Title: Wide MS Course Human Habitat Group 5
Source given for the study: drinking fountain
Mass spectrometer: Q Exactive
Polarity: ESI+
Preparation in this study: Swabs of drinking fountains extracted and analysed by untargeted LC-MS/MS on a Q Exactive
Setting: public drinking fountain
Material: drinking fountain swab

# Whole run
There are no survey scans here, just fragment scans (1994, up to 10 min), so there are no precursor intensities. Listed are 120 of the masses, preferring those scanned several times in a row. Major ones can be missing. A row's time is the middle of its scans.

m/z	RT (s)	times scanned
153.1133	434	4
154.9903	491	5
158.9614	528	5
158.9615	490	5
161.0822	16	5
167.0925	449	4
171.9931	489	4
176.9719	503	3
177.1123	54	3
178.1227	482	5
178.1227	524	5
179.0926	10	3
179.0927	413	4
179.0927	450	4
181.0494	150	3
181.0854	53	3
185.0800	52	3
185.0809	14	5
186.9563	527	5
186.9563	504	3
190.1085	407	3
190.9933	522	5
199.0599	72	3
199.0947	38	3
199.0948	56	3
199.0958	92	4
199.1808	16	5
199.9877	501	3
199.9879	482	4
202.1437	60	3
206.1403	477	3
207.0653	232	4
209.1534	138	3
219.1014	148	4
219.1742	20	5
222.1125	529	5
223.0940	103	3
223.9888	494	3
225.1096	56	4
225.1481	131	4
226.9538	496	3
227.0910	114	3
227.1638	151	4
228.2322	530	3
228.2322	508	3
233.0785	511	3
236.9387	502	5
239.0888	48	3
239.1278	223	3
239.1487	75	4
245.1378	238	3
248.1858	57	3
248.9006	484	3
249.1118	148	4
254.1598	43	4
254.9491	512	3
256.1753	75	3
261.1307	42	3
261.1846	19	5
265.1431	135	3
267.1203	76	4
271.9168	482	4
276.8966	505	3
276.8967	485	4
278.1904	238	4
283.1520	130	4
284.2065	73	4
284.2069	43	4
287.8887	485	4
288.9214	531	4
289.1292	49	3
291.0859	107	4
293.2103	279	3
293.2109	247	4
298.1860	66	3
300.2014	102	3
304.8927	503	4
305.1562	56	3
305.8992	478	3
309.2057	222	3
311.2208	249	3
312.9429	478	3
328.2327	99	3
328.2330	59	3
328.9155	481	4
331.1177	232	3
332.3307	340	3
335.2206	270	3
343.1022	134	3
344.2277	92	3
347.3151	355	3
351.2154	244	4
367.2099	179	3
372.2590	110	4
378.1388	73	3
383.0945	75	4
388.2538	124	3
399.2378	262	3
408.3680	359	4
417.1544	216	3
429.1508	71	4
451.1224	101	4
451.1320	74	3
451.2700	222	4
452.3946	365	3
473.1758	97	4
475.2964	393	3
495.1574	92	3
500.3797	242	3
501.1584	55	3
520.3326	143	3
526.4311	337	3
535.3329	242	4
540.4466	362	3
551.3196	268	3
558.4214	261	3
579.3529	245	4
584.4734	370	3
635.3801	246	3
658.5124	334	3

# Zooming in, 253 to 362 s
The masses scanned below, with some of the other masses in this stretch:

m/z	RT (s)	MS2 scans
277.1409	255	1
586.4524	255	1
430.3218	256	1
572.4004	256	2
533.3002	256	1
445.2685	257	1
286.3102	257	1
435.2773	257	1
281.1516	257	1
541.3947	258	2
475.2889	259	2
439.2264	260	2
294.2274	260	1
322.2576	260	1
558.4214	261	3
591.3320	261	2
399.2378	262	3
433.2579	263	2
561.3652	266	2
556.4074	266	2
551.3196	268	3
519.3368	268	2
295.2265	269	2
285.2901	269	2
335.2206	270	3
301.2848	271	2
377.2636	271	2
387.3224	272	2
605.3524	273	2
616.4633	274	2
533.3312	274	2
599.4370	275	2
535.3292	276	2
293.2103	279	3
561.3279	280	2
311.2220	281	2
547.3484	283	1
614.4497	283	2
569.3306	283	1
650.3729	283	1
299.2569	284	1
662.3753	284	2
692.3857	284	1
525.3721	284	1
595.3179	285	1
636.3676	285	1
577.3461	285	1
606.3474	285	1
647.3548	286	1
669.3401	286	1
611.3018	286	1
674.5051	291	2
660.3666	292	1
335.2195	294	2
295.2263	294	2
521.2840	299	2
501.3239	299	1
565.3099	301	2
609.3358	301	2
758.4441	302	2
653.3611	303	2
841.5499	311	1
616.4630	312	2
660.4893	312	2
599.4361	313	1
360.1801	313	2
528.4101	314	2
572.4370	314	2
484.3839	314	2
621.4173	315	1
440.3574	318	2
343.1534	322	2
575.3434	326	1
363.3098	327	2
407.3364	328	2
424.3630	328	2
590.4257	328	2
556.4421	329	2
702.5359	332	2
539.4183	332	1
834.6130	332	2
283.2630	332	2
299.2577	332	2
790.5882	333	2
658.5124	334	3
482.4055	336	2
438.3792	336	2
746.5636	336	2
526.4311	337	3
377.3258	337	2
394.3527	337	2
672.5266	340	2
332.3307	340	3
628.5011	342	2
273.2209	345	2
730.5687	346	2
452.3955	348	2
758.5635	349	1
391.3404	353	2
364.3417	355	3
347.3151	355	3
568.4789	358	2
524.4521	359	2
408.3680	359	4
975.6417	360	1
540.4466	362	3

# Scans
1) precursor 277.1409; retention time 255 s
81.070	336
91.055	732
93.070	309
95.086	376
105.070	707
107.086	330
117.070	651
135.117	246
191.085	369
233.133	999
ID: By mass alone: 135.117 C10H15+, 107.086 C8H11+, 105.070 C8H9+, 95.086 C7H11+, 93.070 C7H9+, 91.055 C7H7+, 81.070 C6H9+. Often a marker: 91.055 (benzyl or tropylium); isomers are possible.

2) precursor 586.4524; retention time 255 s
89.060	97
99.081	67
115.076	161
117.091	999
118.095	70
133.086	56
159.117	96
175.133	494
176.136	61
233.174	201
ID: Tentative composition C29H64NO10+. The call may need more than this one scan. (p = 0.64).
Peak formulas, by exact mass: m/z 89.060 C4H9O2+; m/z 99.081 C6H11O+; m/z 115.076 C6H11O2+; m/z 117.091 C6H13O2+; m/z 159.117 C12H15+; m/z 175.133 C9H19O3+; m/z 233.174 C12H25O4+

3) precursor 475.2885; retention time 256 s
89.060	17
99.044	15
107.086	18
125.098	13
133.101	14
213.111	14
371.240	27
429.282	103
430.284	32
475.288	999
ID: Tentative composition C22H44NaO9+. Another ion of the same compound would help confirm this. (p = 0.65).
Peak formulas, by exact mass: m/z 89.060 C4H9O2+; m/z 99.044 C5H7O2+; m/z 107.086 C8H11+; m/z 371.240 C18H36NaO6+; m/z 429.282 C21H42NaO7+ (CH2O2 lost); m/z 475.288 precursor

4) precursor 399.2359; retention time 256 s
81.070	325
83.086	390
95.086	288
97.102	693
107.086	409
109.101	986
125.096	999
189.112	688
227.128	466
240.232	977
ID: By mass alone: 125.096 C8H13O+, 109.101 C8H13+, 107.086 C8H11+, 97.102 C7H13+, 95.086 C7H11+, 83.086 C6H11+, 81.070 C6H9+.

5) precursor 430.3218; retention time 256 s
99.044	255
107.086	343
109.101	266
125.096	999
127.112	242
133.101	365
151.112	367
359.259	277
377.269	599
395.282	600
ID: By mass alone: 151.112 C10H15O+, 127.112 C8H15O+, 125.096 C8H13O+, 109.101 C8H13+, 107.086 C8H11+, 99.044 C5H7O2+.

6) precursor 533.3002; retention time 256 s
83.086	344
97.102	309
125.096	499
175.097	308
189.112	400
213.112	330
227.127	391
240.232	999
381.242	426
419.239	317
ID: By mass alone: 125.096 C8H13O+, 97.102 C7H13+, 83.086 C6H11+.

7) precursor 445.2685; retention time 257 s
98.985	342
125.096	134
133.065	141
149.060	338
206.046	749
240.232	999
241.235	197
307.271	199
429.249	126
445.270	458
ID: Tentatively CCCCCCCCCCCC(=O)NCCC[N+](C)(C)CC(O)CS(=O)(=O)[O-] or a related isomer (C20H42N2O5S, [M+Na]+). This scan alone may not settle the call. (p = 0.53).
Peak formulas, by exact mass: m/z 125.096 C8H13O+; m/z 133.065 C9H9O+; m/z 149.060 C9H9O2+; m/z 240.232 C15H30NO+; m/z 307.271 C17H36N2NaO+; m/z 445.270 precursor

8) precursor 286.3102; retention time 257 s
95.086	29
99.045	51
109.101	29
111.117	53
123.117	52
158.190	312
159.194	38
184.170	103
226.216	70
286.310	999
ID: Tentative composition C18H40NO+. (p = 0.82).
Peak formulas, by exact mass: m/z 95.086 C7H11+; m/z 109.101 C8H13+; m/z 111.117 C8H15+; m/z 123.117 C9H15+; m/z 158.190 C10H24N+; m/z 286.310 precursor

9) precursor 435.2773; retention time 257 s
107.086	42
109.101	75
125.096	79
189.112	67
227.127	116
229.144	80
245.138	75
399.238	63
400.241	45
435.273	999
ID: Tentative composition C21H40NO8+. What was isolated is the M+1 isotope of that ion. (p = 0.60)

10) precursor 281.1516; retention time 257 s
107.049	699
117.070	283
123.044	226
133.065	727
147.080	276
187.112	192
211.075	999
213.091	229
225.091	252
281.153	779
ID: Tentative formulas, best first: C11H25N2O4S+, score 0.45. By mass alone: 123.044 C7H7O2+, 117.070 C9H9+, 107.049 C7H7O+.

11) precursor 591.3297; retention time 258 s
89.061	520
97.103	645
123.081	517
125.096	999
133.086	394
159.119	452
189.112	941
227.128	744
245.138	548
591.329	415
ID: By mass alone: 125.096 C8H13O+, 123.081 C8H11O+.

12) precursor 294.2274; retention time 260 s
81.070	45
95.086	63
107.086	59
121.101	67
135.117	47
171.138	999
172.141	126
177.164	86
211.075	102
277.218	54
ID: C14H32NO5+; most likely C14H28O5 as [M+NH4]+. No structure assigned. Some main peaks are unassigned, so the spectrum may be mixed.

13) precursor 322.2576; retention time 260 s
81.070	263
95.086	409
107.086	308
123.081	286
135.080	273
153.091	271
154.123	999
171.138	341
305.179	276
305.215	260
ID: Tentative formulas, best first: C16H36NO5+, score 0.31. By mass alone: 107.086 C8H11+, 95.086 C7H11+, 81.070 C6H9+.

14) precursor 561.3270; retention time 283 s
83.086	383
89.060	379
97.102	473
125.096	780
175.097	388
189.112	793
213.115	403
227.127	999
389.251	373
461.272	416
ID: By mass alone: 125.096 C8H13O+, 97.102 C7H13+, 89.060 C4H9O2+, 83.086 C6H11+. Often a marker: 89.060 (polyethylene glycol unit); isomers are possible.

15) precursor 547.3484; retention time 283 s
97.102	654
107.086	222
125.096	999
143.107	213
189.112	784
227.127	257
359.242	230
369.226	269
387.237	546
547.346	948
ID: C28H51O10+; most likely C28H50O10 as [M+H]+. No structure assigned. (p = 0.85).
Peak formulas, by exact mass: m/z 97.102 C7H13+; m/z 107.086 C8H11+; m/z 125.096 C8H13O+; m/z 143.107 C8H15O2+; m/z 189.112 C9H17O4+; m/z 227.127 C12H19O4+; m/z 359.242 C19H35O6+; m/z 369.226 C20H33O6+; m/z 387.237 C20H35O7+; m/z 547.346 precursor

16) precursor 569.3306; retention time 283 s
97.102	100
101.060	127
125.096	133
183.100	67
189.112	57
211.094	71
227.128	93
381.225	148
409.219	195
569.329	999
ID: Appears at about the same time as scan 15, and the two masses fit one molecule, C28H50O10, as [M+H]+ there and [M+Na]+ here. That would make the ion C28H50NaO10+.
Peak formulas, by exact mass: m/z 97.102 C7H13+; m/z 101.060 C5H9O2+; m/z 125.096 C8H13O+; m/z 183.100 C8H16NaO3+; m/z 189.112 C9H17O4+; m/z 211.094 C9H16NaO4+; m/z 227.128 C12H19O4+; m/z 381.225 C19H34NaO6+; m/z 409.219 C20H34NaO7+; m/z 569.329 precursor

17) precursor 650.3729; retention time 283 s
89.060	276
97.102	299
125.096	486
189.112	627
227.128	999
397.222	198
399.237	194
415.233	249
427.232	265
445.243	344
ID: Tentative composition C31H56NO13+.
Peak formulas, by exact mass: m/z 89.060 C4H9O2+; m/z 97.102 C7H13+; m/z 125.096 C8H13O+; m/z 189.112 C9H17O4+; m/z 227.128 C12H19O4+; m/z 397.222 C21H33O7+; m/z 399.237 C21H35O7+; m/z 415.233 C21H35O8+; m/z 427.232 C22H35O8+; m/z 445.243 C22H37O9+

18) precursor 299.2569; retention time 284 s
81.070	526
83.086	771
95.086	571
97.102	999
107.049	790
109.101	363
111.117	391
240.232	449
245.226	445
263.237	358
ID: C18H35O3+; most likely C18H34O3 as [M+H]+. No structure assigned. (p = 0.78).
Peak formulas, by exact mass: m/z 81.070 C6H9+; m/z 83.086 C6H11+; m/z 95.086 C7H11+; m/z 97.102 C7H13+; m/z 107.049 C7H7O+; m/z 109.101 C8H13+; m/z 111.117 C8H15+; m/z 245.226 C18H29+ (3 H2O lost); m/z 263.237 C18H31O+ (2 H2O lost)
Structure candidates for C18H34O3 [M+H]+, most likely first: 0.30 FA 18:1+1O, CCCCCCCCC1OC1CCCCCCCC(=O)O; 0.05 10-Oxooctadecanoic acid, CCCCCCCCC(=O)CCCCCCCCC(=O)O; 0.04 12-Oxooctadecanoic acid, CCCCCCC(=O)CCCCCCCCCCC(=O)O; 0.61 none of these

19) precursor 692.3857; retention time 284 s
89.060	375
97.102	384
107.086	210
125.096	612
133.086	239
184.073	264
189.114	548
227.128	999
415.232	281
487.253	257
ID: Tentative composition C33H58NO14+. (p = 0.83).
Peak formulas, by exact mass: m/z 89.060 C4H9O2+; m/z 97.102 C7H13+; m/z 107.086 C8H11+; m/z 125.096 C8H13O+; m/z 189.114 C12H15NO+•; m/z 227.128 C12H19O4+; m/z 415.232 C21H35O8+; m/z 487.253 C24H39O10+

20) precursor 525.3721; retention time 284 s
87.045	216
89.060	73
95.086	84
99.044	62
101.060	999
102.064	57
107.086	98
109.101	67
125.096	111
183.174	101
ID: Tentative formulas, best first: C37H49O2+, score 0.81. If C37H49O2+: assigned product ions: 183.174 C12H23O+, 125.096 C8H13O+, 109.101 C8H13+, 107.086 C8H11+, 101.060 C5H9O2+, 99.044 C5H7O2+, 95.086 C7H11+, 87.045 C4H7O2+.

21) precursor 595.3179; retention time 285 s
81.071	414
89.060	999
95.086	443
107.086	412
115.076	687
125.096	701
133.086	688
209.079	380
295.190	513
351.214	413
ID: By mass alone: 125.096 C8H13O+, 115.076 C6H11O2+, 107.086 C8H11+, 95.086 C7H11+, 89.060 C4H9O2+. Often a marker: 89.060 (polyethylene glycol unit); isomers are possible.

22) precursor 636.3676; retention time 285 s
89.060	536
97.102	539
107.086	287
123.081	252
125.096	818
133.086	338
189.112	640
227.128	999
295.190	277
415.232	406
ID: By mass alone: 125.096 C8H13O+, 123.081 C8H11O+, 107.086 C8H11+, 97.102 C7H13+, 89.060 C4H9O2+. Often a marker: 89.060 (polyethylene glycol unit); isomers are possible.

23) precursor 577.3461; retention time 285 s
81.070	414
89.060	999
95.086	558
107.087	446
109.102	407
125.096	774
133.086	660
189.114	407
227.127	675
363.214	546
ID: By mass alone: 125.096 C8H13O+, 109.102 C8H13+, 95.086 C7H11+, 89.060 C4H9O2+, 81.070 C6H9+. Often a marker: 89.060 (polyethylene glycol unit); isomers are possible.

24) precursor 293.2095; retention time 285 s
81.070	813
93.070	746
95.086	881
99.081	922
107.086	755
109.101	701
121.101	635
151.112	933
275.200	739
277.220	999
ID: Mass differences fit H2O to 275.200. By mass alone: 151.112 C10H15O+, 121.101 C9H13+, 109.101 C8H13+, 107.086 C8H11+, 99.081 C6H11O+, 95.086 C7H11+, 93.070 C7H9+, 81.070 C6H9+.

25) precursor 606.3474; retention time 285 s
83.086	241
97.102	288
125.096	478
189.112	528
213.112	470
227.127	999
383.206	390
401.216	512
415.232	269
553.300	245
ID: Tentative composition C29H52NO12+.
Peak formulas, by exact mass: m/z 83.086 C6H11+; m/z 97.102 C7H13+; m/z 125.096 C8H13O+; m/z 189.112 C9H17O4+; m/z 213.112 C11H17O4+; m/z 227.127 C12H19O4+; m/z 383.206 C20H31O7+; m/z 401.216 C20H33O8+; m/z 415.232 C21H35O8+; m/z 553.300 C29H45O10+ (2 H2O + NH3 lost)

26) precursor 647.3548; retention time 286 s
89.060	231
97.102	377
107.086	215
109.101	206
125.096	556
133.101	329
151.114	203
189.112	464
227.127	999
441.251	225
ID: By mass alone: 125.096 C8H13O+, 109.101 C8H13+, 107.086 C8H11+, 97.102 C7H13+, 89.060 C4H9O2+. Often a marker: 89.060 (polyethylene glycol unit); isomers are possible.

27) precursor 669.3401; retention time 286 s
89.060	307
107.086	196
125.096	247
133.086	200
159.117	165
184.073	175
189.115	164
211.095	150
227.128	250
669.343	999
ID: By mass alone: 159.117 C12H15+, 125.096 C8H13O+, 107.086 C8H11+, 89.060 C4H9O2+. Often a marker: 89.060 (polyethylene glycol unit); isomers are possible.

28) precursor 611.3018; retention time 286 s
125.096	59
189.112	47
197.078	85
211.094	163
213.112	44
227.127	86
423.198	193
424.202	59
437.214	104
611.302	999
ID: Tentative composition C29H48NaO12+. (p = 0.88).
Peak formulas, by exact mass: m/z 125.096 C8H13O+; m/z 189.112 C9H17O4+; m/z 197.078 C8H14NaO4+; m/z 211.094 C9H16NaO4+; m/z 213.112 C11H17O4+; m/z 227.127 C12H19O4+; m/z 437.214 C21H34NaO8+; m/z 611.302 precursor

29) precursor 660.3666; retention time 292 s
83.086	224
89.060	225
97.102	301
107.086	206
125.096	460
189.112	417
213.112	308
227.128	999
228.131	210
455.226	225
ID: By mass alone: 125.096 C8H13O+, 107.086 C8H11+, 97.102 C7H13+, 89.060 C4H9O2+, 83.086 C6H11+. Often a marker: 89.060 (polyethylene glycol unit); isomers are possible.

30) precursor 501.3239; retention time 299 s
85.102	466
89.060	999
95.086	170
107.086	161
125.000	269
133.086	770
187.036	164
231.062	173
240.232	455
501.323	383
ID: By mass alone: 107.086 C8H11+, 95.086 C7H11+, 89.060 C4H9O2+, 85.102 C6H13+. Often a marker: 89.060 (polyethylene glycol unit); isomers are possible.

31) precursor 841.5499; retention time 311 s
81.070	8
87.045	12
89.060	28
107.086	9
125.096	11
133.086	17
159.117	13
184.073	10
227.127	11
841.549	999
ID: By mass alone: 159.117 C12H15+, 125.096 C8H13O+, 107.086 C8H11+, 89.060 C4H9O2+, 87.045 C4H7O2+, 81.070 C6H9+. Often a marker: 89.060 (polyethylene glycol unit); isomers are possible.

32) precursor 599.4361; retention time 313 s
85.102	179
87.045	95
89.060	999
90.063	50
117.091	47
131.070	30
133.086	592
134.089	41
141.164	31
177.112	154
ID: Tentatively CCCCCCCCCCOCCOCCOCCOCCOCCOCCOCCOCCOCCOCCO or a related isomer (C30H62O11, [M+H]+). (p = 0.58). Likely class: Organooxygen compounds.
Peak formulas, by exact mass: m/z 85.102 C6H13+; m/z 87.045 C4H7O2+; m/z 89.060 C4H9O2+; m/z 117.091 C6H13O2+; m/z 177.112 C8H17O4+

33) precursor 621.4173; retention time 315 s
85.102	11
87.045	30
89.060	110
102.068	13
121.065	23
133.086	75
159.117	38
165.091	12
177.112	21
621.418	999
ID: Comes out with scan 32, and together they fit one molecule, C30H62O11, as [M+H]+ there and [M+Na]+ here. Tentatively CCCCCCCCCCOCCOCCOCCOCCOCCOCCOCCOCCOCCOCCO or a related isomer (C30H62O11, [M+Na]+). (p = 0.56). Likely class: Organooxygen compounds. Another ion of the same compound would help confirm this.
Peak formulas, by exact mass: m/z 85.102 C6H13+; m/z 87.045 C4H7O2+; m/z 89.060 C4H9O2+; m/z 121.065 C8H9O+; m/z 159.117 C12H15+; m/z 165.091 C10H13O2+; m/z 177.112 C8H17O4+; m/z 621.418 precursor

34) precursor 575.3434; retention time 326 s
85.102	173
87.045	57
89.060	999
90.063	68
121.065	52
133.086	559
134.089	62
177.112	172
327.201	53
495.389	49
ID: Tentatively CCCCCCCCCCCCOCCOCCOCCOCCOCCOCCOCCOS(=O)(=O)O or a related isomer (C26H54O11S, [M+H]+). (p = 0.60). Likely class: Organic sulfuric acids and derivatives.
Peak formulas, by exact mass: m/z 85.102 C6H13+; m/z 87.045 C4H7O2+; m/z 89.060 C4H9O2+; m/z 121.065 C8H9O+; m/z 177.112 C8H17O4+; m/z 327.201 C14H31O8+; m/z 495.389 C26H55O8+ (SO3 lost)

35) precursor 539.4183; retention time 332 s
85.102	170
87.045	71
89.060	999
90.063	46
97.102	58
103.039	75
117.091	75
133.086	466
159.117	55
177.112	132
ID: Tentative formulas, best first: C27H60N2O6P+, score 0.34. By mass alone: 159.117 C12H15+, 117.091 C6H13O2+, 103.039 C4H7O3+, 97.102 C7H13+, 89.060 C4H9O2+, 87.045 C4H7O2+, 85.102 C6H13+. Often a marker: 89.060 (polyethylene glycol unit); isomers are possible.

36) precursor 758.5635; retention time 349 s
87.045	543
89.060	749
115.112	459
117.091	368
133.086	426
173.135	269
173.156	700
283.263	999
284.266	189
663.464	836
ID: C38H80NO13+; most likely C38H76O13 as [M+NH4]+. No structure assigned. This scan alone may not settle the call. (p = 0.88).
Peak formulas, by exact mass: m/z 87.045 C4H7O2+; m/z 89.060 C4H9O2+; m/z 115.112 C7H15O+; m/z 117.091 C6H13O2+; m/z 283.263 C18H35O2+
Structure candidates for C38H76O13 [M+NH4]+, most likely first: 0.30 CCCCCCCCCCCCCCCC(=O)OCCOCCOCCOCCOCCOCCOCCOCCOCCOCCOCCO; 0.70 none of these

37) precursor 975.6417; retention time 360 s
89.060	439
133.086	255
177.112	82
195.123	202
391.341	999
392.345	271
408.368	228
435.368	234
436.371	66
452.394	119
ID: By mass alone: 89.060 C4H9O2+. Often a marker: 89.060 (polyethylene glycol unit); isomers are possible.

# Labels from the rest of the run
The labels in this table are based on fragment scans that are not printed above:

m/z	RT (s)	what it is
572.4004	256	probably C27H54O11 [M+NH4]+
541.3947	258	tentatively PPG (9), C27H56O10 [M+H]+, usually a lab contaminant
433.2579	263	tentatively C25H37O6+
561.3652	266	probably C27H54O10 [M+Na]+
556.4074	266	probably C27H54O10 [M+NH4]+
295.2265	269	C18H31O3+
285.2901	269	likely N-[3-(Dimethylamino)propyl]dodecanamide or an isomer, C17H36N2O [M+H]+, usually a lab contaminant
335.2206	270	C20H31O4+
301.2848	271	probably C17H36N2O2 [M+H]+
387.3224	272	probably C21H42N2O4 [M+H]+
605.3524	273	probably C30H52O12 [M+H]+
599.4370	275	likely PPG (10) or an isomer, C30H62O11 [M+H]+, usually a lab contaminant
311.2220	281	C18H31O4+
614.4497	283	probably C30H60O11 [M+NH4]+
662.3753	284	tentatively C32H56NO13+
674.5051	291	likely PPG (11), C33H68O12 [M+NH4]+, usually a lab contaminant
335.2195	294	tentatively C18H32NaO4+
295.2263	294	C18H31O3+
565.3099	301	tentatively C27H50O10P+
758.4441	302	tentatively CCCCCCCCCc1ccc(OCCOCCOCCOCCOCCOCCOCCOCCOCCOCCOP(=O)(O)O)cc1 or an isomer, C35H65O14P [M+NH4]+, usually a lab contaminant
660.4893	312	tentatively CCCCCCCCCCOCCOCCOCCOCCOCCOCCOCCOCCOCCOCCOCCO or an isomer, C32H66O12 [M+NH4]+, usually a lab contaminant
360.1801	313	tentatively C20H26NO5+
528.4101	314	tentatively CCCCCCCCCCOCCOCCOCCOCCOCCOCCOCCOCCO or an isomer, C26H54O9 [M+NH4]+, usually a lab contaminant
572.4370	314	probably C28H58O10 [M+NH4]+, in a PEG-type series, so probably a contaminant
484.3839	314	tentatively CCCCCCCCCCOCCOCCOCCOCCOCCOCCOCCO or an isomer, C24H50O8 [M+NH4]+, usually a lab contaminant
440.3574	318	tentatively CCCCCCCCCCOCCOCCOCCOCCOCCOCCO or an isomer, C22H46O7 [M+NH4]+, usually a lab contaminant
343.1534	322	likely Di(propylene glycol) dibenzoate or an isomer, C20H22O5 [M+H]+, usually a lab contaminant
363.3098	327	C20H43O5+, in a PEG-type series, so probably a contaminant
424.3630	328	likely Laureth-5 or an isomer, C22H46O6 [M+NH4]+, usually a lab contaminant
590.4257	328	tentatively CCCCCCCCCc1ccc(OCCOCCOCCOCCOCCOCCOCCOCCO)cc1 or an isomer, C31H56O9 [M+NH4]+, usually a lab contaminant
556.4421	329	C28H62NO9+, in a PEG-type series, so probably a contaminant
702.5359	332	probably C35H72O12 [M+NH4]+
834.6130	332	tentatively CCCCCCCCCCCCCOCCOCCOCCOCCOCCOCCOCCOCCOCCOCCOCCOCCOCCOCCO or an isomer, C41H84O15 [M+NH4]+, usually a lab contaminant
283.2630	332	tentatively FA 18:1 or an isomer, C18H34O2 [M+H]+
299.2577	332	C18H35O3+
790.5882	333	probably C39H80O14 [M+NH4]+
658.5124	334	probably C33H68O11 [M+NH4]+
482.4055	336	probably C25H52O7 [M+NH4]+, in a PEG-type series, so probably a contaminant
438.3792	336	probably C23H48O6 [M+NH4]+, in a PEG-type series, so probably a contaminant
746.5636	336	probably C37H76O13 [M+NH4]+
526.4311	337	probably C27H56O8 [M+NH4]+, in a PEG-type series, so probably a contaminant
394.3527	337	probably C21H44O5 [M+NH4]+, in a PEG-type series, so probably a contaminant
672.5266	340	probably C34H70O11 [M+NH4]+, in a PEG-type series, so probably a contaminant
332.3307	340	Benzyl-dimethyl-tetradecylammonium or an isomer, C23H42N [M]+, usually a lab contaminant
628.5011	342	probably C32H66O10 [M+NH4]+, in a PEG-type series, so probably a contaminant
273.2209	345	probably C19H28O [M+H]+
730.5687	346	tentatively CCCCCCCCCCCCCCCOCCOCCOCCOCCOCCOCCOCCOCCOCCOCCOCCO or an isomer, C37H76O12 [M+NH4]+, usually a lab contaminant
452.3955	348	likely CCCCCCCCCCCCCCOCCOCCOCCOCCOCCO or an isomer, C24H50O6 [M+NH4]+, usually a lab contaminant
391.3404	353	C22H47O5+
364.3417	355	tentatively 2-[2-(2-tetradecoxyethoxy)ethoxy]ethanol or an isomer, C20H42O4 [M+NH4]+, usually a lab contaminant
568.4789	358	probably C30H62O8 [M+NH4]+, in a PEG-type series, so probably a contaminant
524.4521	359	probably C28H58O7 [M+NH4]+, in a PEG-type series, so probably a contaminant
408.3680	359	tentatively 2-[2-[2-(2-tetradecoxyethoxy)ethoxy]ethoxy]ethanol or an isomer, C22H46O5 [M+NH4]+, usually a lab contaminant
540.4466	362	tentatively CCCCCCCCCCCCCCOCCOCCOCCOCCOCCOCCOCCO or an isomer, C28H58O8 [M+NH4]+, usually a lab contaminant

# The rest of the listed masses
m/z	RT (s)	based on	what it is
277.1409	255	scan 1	unassigned
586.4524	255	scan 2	tentatively C29H64NO10+
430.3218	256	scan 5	unassigned
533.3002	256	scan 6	unassigned
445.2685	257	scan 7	tentatively CCCCCCCCCCCC(=O)NCCC[N+](C)(C)CC(O)CS(=O)(=O)[O-] or an isomer, C20H42N2O5S [M+Na]+, usually a lab contaminant
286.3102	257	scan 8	tentatively C18H40NO+
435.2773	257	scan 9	perhaps an isotope peak of C21H40NO8+
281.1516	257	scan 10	unassigned
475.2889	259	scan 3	tentatively C22H44NaO9+
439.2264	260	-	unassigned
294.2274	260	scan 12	probably C14H28O5 [M+NH4]+ (the spectrum may be mixed)
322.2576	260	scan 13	unassigned
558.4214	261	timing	probably [M+NH4]+ of the molecule that gives 541.3947 (tentatively PPG (9)), usually a lab contaminant
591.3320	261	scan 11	unassigned
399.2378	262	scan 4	unassigned
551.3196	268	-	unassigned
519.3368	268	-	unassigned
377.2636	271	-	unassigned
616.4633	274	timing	probably [M+NH4]+ of the molecule that gives 599.4370 (likely PPG (10) or an isomer), usually a lab contaminant
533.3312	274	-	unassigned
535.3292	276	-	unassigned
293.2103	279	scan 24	unassigned
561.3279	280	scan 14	unassigned
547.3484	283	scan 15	probably C28H50O10 [M+H]+
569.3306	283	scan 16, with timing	probably [M+Na]+ of the molecule that gives 547.3484 (C28H50O10)
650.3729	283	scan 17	tentatively C31H56NO13+
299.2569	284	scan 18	probably C18H34O3 [M+H]+
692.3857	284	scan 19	tentatively C33H58NO14+
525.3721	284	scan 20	unassigned
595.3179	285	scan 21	unassigned
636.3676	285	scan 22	unassigned
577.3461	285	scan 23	unassigned
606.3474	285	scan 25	tentatively C29H52NO12+
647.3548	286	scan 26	unassigned
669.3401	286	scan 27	unassigned
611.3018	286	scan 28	tentatively C29H48NaO12+
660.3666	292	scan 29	unassigned
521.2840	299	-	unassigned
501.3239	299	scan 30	unassigned
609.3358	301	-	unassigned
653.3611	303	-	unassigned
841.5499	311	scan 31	unassigned
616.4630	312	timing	probably [M+NH4]+ of the molecule that gives 599.4361 (tentatively CCCCCCCCCCOCCOCCOCCOCCOCCOCCOCCOCCOCCOCCO or an isomer), usually a lab contaminant
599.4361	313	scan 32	tentatively CCCCCCCCCCOCCOCCOCCOCCOCCOCCOCCOCCOCCOCCO or an isomer, C30H62O11 [M+H]+, usually a lab contaminant
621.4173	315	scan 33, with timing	probably [M+Na]+ of the molecule that gives 599.4361 (tentatively CCCCCCCCCCOCCOCCOCCOCCOCCOCCOCCOCCOCCOCCO or an isomer), usually a lab contaminant
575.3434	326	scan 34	tentatively CCCCCCCCCCCCOCCOCCOCCOCCOCCOCCOCCOS(=O)(=O)O or an isomer, C26H54O11S [M+H]+, usually a lab contaminant
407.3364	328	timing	probably [M+H]+ of the molecule that gives 424.3630 (likely Laureth-5 or an isomer), usually a lab contaminant
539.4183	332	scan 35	unassigned
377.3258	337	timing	probably [M+H]+ of the molecule that gives 394.3527 (C21H44O5), in a PEG-type series, so probably a contaminant
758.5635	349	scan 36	probably C38H76O13 [M+NH4]+
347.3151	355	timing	probably [M+H]+ of the molecule that gives 364.3417 (tentatively 2-[2-(2-tetradecoxyethoxy)ethoxy]ethanol or an isomer), usually a lab contaminant
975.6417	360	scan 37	unassigned

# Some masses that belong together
- At 258 s, 2 masses probably come from one molecule, tentatively PPG (9) (C27H56O10), usually a lab contaminant: 541.3947 [M+H]+ and 558.4214 [M+NH4]+.
- At 275 s, 2 masses probably come from one molecule, likely PPG (10) or an isomer (C30H62O11), usually a lab contaminant: 599.4370 [M+H]+ and 616.4633 [M+NH4]+.
- At 283 s, 2 masses probably come from one molecule, C28H50O10: 547.3484 [M+H]+ and 569.3306 [M+Na]+.
- At 313 s, 3 masses probably come from one molecule, tentatively CCCCCCCCCCOCCOCCOCCOCCOCCOCCOCCOCCOCCOCCO or an isomer (C30H62O11), usually a lab contaminant: 599.4361 [M+H]+, 621.4173 [M+Na]+ and 616.4630 [M+NH4]+.
- At 328 s, 2 masses probably come from one molecule, likely Laureth-5 or an isomer (C22H46O6), usually a lab contaminant: 424.3630 [M+NH4]+ and 407.3364 [M+H]+.
- At 337 s, 2 masses probably come from one molecule, C21H44O5, in a PEG-type series, so probably a contaminant: 394.3527 [M+NH4]+ and 377.3258 [M+H]+.
- At 355 s, 2 masses probably come from one molecule, tentatively 2-[2-(2-tetradecoxyethoxy)ethoxy]ethanol or an isomer (C20H42O4), usually a lab contaminant: 364.3417 [M+NH4]+ and 347.3151 [M+H]+.